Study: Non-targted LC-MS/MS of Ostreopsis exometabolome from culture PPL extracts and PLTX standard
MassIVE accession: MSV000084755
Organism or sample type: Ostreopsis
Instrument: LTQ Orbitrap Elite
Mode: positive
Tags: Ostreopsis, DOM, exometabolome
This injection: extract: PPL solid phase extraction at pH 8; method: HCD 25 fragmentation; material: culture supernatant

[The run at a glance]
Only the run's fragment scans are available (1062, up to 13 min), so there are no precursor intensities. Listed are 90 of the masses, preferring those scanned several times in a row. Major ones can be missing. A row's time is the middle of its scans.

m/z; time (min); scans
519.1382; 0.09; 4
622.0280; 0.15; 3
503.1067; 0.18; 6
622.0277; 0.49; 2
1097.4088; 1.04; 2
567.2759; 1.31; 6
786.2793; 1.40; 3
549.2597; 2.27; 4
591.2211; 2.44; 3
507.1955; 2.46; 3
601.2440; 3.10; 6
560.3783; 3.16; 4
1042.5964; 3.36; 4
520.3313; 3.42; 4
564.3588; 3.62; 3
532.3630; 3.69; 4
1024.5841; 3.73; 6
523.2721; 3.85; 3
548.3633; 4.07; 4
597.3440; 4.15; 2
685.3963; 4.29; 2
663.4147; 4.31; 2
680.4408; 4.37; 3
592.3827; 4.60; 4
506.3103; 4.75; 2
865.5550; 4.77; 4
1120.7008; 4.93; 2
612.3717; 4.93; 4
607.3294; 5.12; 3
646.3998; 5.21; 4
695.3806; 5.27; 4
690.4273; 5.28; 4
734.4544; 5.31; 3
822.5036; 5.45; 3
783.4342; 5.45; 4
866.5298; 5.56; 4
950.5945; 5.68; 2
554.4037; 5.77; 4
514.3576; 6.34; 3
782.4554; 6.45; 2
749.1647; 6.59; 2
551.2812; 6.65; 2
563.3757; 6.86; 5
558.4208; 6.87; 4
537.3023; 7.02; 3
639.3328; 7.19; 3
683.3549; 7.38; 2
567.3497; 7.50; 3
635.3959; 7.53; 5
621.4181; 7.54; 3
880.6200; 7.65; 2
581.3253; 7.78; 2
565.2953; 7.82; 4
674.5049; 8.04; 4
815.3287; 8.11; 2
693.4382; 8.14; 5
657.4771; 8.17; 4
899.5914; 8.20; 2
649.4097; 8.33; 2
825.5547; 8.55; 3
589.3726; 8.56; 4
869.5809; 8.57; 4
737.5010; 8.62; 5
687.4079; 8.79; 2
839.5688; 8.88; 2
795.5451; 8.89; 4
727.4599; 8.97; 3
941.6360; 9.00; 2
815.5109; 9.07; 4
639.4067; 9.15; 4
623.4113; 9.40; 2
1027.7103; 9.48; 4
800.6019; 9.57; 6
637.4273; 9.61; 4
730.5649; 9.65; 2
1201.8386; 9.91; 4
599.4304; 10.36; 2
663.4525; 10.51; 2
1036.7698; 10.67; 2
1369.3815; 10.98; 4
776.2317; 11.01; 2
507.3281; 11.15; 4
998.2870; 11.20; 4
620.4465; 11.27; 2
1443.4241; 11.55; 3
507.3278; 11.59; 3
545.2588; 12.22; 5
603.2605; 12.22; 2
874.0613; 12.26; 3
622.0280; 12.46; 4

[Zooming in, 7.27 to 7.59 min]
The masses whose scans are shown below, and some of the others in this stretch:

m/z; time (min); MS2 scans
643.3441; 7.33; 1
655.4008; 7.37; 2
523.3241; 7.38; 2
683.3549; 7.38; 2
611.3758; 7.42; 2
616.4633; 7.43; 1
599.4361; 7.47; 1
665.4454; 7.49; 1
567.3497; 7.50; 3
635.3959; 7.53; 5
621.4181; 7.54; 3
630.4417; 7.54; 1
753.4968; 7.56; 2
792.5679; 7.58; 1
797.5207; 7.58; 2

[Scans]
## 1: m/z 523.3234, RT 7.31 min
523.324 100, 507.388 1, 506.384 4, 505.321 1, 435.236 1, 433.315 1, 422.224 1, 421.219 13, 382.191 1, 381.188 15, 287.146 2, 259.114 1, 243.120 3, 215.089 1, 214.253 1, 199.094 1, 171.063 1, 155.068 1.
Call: Best ion formula, uncertain: C27H48NaO8+. Estimated probability 0.51.
Assigned peaks:
- 155.068: C6H12NaO3+
- 171.063: C6H12NaO4+
- 199.094: C8H16NaO4+
- 215.089: C8H16NaO5+
- 243.120: C10H20NaO5+
- 259.114: C10H20NaO6+
- 287.146: C12H24NaO6+
- 381.188: C18H30NaO7+
- 421.219: C21H34NaO7+
- 433.315: C23H45O7+ (C4H3NaO lost)
- 435.236: C22H36NaO7+ (C5H12O lost)
- 523.324: C27H48NaO8+ (precursor)

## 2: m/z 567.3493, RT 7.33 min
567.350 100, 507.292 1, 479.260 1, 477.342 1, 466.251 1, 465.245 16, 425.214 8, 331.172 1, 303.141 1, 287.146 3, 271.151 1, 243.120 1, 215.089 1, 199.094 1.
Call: Ranked ion formulas (unconfirmed): C29H52NaO9+, score 0.37. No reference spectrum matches.

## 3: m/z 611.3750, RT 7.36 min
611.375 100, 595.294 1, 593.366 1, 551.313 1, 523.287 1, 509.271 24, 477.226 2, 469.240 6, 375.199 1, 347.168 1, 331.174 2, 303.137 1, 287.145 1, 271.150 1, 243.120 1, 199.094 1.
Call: C31H56NaO10+; most likely C31H56O10 as [M+Na]+. No structure assigned. Another ion of the same compound would help confirm this. Estimated probability 0.71.
Assigned peaks:
- 243.120: C10H20NaO5+
- 331.174: C16H27O7+
- 469.240: C22H38NaO9+
- 509.271: C25H42NaO9+
- 611.375: C31H56NaO10+ (precursor)

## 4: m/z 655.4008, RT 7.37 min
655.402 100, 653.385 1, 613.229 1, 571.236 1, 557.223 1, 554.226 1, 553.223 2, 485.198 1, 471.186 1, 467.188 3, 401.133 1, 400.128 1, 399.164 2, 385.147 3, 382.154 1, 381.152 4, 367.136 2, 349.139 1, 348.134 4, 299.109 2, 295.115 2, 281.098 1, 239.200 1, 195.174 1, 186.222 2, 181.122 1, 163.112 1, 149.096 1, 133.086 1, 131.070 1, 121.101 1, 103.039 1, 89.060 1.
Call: Best ion formula, uncertain: C33H60NaO11+. Another ion of the same compound would help confirm this. Estimated probability 0.66.
Assigned peaks:
- 89.060: C4H9O2+
- 103.039: C4H7O3+
- 121.101: C9H13+
- 131.070: C6H11O3+
- 149.096: C10H13O+
- 163.112: C11H15O+
- 181.122: C11H17O2+
- 195.174: C13H23O+
- 239.200: C15H27O2+
- 281.098: C12H18NaO6+
- 295.115: C13H20NaO6+
- 299.109: C12H20NaO7+
- 367.136: C16H24NaO8+
- 381.152: C17H26NaO8+
- 385.147: C16H26NaO9+
- 485.198: C21H34NaO11+
- 655.402: C33H60NaO11+ (precursor)

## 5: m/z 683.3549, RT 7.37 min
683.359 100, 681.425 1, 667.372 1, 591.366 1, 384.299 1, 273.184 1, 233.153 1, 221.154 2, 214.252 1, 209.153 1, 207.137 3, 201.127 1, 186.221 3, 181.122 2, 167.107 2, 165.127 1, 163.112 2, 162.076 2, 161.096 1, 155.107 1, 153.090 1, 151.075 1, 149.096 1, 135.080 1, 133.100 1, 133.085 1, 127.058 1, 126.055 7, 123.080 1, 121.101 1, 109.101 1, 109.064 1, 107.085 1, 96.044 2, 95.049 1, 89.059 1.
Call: Small ions: 163.112 C11H15O+, 155.107 C9H15O2+, 149.096 C10H13O+, 126.055 C6H8NO2+, 121.101 C9H13+, 109.101 C8H13+, 107.085 C8H11+, 96.044 C5H6NO+, 89.059 C4H9O2+. No formula scored well. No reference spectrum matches.

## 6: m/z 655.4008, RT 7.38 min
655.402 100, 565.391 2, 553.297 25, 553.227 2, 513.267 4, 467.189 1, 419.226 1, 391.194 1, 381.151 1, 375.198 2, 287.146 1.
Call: Best ion formula, uncertain: C33H60NaO11+. Another ion of the same compound would help confirm this. Estimated probability 0.67.
Assigned peaks:
- 287.146: C12H24NaO6+
- 375.198: C16H32NaO8+
- 381.151: C17H26NaO8+
- 513.267: C24H42NaO10+
- 553.297: C27H46NaO10+
- 565.391: C29H57O10+ (C4H3NaO lost)
- 655.402: C33H60NaO11+ (precursor)

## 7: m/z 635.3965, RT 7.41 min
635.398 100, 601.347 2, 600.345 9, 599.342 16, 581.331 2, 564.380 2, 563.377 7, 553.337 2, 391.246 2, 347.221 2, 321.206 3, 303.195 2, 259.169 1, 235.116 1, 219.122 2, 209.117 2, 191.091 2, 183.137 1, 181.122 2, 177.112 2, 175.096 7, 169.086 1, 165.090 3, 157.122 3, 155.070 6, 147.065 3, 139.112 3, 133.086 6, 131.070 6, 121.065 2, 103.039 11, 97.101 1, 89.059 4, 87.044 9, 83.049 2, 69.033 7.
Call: C30H60NaO12+; most likely C30H60O12 as [M+Na]+. No structure assigned. Another ion of the same compound would help confirm this. Estimated probability 0.71.
Assigned peaks:
- 69.033: C4H5O+
- 83.049: C5H7O+
- 87.044: C4H7O2+
- 89.059: C4H9O2+
- 97.101: C7H13+
- 103.039: C4H7O3+
- 121.065: C8H9O+
- 131.070: C6H11O3+
- 139.112: C9H15O+
- 147.065: C6H11O4+
- 155.070: C8H11O3+
- 157.122: C9H17O2+
- 165.090: C10H13O2+
- 169.086: C9H13O3+
- 175.096: C8H15O4+
- 177.112: C8H17O4+
- 181.122: C11H17O2+
- 183.137: C11H19O2+
- 191.091: C8H15O5+
- 209.117: C12H17O3+
- 219.122: C10H19O5+
- 259.169: C17H23O2+
- 303.195: C19H27O3+
- 321.206: C19H29O4+
- 347.221: C21H31O4+
- 635.398: C30H60NaO12+ (precursor)

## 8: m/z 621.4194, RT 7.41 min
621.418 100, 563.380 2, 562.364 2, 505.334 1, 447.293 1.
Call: Best ion formula, uncertain: C30H62NaO11+. A better scan would help confirm this.

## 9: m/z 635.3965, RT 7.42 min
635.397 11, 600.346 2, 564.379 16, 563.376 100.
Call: C30H60NaO12+; most likely C30H60O12 as [M+Na]+. No structure assigned. Another ion of the same compound would help confirm this. Estimated probability 0.77.

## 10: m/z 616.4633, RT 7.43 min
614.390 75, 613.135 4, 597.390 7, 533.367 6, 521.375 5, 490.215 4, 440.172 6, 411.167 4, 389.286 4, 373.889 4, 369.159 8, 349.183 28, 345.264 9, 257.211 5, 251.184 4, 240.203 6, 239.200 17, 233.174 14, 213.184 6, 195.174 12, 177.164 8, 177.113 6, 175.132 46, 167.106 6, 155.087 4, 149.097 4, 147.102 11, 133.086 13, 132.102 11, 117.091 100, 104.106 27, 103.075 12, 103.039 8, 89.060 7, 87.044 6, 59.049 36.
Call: Best ion formula, uncertain: C30H66NO11+. Estimated probability 0.75. Likely class: Organooxygen compounds.
Assigned peaks:
- 59.049: C3H7O+
- 87.044: C4H7O2+
- 89.060: C4H9O2+
- 103.039: C4H7O3+
- 103.075: C5H11O2+
- 117.091: C6H13O2+
- 147.102: C7H15O3+
- 149.097: C10H13O+
- 167.106: C10H15O2+
- 175.132: C9H19O3+
- 177.164: C13H21+
- 195.174: C13H23O+
- 213.184: C13H25O2+
- 233.174: C12H25O4+
- 239.200: C15H27O2+
- 251.184: C12H27O5+
- 257.211: C15H29O3+

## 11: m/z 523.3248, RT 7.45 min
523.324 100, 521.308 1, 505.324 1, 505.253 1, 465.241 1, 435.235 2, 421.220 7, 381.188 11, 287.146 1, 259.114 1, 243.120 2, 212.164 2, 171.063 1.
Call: Best ion formula, uncertain: C27H48NaO8+. Estimated probability 0.51.
Assigned peaks:
- 171.063: C6H12NaO4+
- 243.120: C10H20NaO5+
- 259.114: C10H20NaO6+
- 287.146: C12H24NaO6+
- 381.188: C18H30NaO7+
- 421.220: C21H34NaO7+
- 435.235: C22H36NaO7+ (C5H12O lost)
- 523.324: C27H48NaO8+ (precursor)

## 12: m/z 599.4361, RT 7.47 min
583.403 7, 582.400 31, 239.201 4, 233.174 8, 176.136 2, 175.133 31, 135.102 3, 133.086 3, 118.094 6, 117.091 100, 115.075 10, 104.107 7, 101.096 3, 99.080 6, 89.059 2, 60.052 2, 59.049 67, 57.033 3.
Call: [M+H]+ of C30H62O11; best candidate, uncertain: PPG (10), CC(O)COC(C)COC(C)COC(C)COC(C)COC(C)COC(C)COC(C)COC(C)COC(C)CO. Estimated probability 0.54. Likely class: Organooxygen compounds.
Chance of each structure for C30H62O11 [M+H]+:
- PPG (10), CC(O)COC(C)COC(C)COC(C)COC(C)COC(C)COC(C)COC(C)COC(C)COC(C)CO 0.54
- other 0.46
Assigned peaks:
- 59.049: C3H7O+
- 99.080: C6H11O+
- 115.075: C6H11O2+
- 117.091: C6H13O2+
- 175.133: C9H19O3+
- 233.174: C12H25O4+

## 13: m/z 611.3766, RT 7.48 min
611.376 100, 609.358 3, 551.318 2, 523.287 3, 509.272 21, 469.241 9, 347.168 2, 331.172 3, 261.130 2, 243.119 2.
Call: Best ion formula, uncertain: C31H56NaO10+. Another ion of the same compound would help confirm this. Estimated probability 0.57.
Assigned peaks:
- 243.119: C10H20NaO5+
- 261.130: C10H22NaO6+
- 331.172: C14H28NaO7+
- 347.168: C14H28NaO8+
- 469.241: C22H38NaO9+
- 509.272: C25H42NaO9+
- 523.287: C26H44NaO9+ (C5H12O lost)
- 551.318: C28H48NaO9+ (C3H8O lost)
- 611.376: C31H56NaO10+ (precursor)

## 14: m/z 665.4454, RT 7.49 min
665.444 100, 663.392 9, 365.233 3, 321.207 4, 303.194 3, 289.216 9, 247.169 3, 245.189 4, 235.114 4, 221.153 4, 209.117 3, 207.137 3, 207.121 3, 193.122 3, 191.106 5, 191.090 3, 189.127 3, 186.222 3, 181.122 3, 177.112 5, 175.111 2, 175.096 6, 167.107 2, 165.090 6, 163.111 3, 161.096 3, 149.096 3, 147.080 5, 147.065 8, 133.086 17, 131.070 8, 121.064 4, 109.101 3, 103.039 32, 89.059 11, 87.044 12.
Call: Small ions: 149.096 C10H13O+, 131.070 C6H11O3+, 109.101 C8H13+, 103.039 C4H7O3+, 89.059 C4H9O2+, 87.044 C4H7O2+. Ranked ion formulas (unconfirmed): C34H65O12+, score 0.31. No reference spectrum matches.

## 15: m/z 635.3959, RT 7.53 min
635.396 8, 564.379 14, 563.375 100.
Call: C30H60NaO12+; most likely C30H60O12 as [M+Na]+. No structure assigned. Another ion of the same compound would help confirm this. Estimated probability 0.88.

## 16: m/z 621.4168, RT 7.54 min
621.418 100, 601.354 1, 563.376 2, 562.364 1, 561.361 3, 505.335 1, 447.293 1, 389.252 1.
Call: Comes out with scan 12, and together they fit one molecule, C30H62O11, as [M+H]+ there and [M+Na]+ here. [M+Na]+ of C30H62O11; best candidate, uncertain: PPG (10), CC(O)COC(C)COC(C)COC(C)COC(C)COC(C)COC(C)COC(C)COC(C)COC(C)CO. A better scan would help confirm this. Estimated probability 0.68.
Chance of each structure for C30H62O11 [M+Na]+:
- PPG (10), CC(O)COC(C)COC(C)COC(C)COC(C)COC(C)COC(C)COC(C)COC(C)COC(C)CO 0.68
- CC(O)COC(C)COC(C)COC(C)COC(C)COCC(C)OCC(C)OCC(C)OCC(C)OCC(C)O 0.04
- other 0.28
Assigned peaks:
- 389.252: C18H38NaO7+
- 447.293: C21H44NaO8+
- 505.335: C24H50NaO9+
- 561.361: C27H54NaO10+ (C3H8O lost)
- 621.418: C30H62NaO11+ (precursor)

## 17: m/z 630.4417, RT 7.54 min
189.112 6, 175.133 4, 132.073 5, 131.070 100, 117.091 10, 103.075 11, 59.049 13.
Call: Comes out with scan 7, and the two masses fit one molecule, C30H60O12, as [M+Na]+ there and [M+NH4]+ here. That would make the ion C30H64NO12+.
Chance of each structure for C30H60O12 [M+NH4]+:
- CC(O)COC(C)COC(C)COC(C)COC(C)COC(C)COC(C)COC(C)COC(C)COC(C)C(=O)O (in silico) 0.11
- CC(O)COC(C)COC(C)COC(C)COC(C)COC(C)COC(C)COC(C)COC(C)COCCC(=O)O 0.04
- other 0.85
Assigned peaks:
- 59.049: C3H7O+
- 103.075: C5H11O2+
- 117.091: C6H13O2+
- 131.070: C6H11O3+
- 189.112: C9H17O4+

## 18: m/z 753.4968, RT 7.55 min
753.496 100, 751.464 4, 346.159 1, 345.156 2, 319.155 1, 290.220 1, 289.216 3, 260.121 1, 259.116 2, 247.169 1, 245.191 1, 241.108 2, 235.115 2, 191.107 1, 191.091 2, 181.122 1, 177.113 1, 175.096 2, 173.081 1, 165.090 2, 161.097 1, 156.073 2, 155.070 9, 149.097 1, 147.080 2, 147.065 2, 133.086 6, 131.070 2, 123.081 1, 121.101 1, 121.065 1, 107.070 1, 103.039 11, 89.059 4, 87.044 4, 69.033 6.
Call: Best ion formula, uncertain: C44H70N2O6P+. A better scan would help confirm this. Estimated probability 0.87.
Assigned peaks:
- 69.033: C4H5O+
- 87.044: C4H7O2+
- 103.039: C4H7O3+
- 107.070: C4H11O3+
- 121.065: C8H9O+
- 121.101: C9H13+
- 123.081: C8H11O+
- 131.070: C6H11O3+
- 147.080: C10H11O+
- 149.097: C10H13O+
- 155.070: C8H11O3+
- 161.097: C11H13O+
- 165.090: C10H13O2+
- 181.122: C11H17O2+
- 191.107: C12H15O2+
- 245.191: C17H25O+
- 247.169: C16H23O2+
- 289.216: C19H29O2+
- 345.156: C15H26N2O5P+
- 346.159: C26H20N+
- 753.496: C44H70N2O6P+ (precursor)

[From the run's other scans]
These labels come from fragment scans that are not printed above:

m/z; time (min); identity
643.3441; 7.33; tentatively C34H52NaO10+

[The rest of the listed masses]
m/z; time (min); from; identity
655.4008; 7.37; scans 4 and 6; tentatively C33H60NaO11+
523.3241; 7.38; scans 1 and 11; tentatively C27H48NaO8+
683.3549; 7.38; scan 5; unknown
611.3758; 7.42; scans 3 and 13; probably C31H56O10 [M+Na]+
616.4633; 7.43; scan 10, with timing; probably [M+NH4]+ of the molecule that gives 599.4361 (tentatively PPG (10)), usually a lab contaminant
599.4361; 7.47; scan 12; tentatively PPG (10), C30H62O11 [M+H]+, usually a lab contaminant
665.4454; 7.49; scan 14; unknown
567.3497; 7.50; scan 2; unknown
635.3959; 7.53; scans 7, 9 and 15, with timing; probably [M+Na]+ of the molecule that gives 630.4417 (C30H60O12)
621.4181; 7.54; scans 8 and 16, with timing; probably [M+Na]+ of the molecule that gives 599.4361 (tentatively PPG (10)), usually a lab contaminant
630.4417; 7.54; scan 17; probably C30H60O12 [M+NH4]+
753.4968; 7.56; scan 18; tentatively C44H70N2O6P+
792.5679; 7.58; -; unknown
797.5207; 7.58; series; likely an ethoxylated polymer, one of a series 44.026 Da apart in neutral mass

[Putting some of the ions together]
- At 7.47 min, 3 masses probably come from one molecule, tentatively PPG (10) (C30H62O11), usually a lab contaminant: 599.4361 [M+H]+, 621.4181 [M+Na]+ and 616.4633 [M+NH4]+.
- At 7.54 min, 2 masses probably come from one molecule, C30H60O12: 630.4417 [M+NH4]+ and 635.3959 [M+Na]+.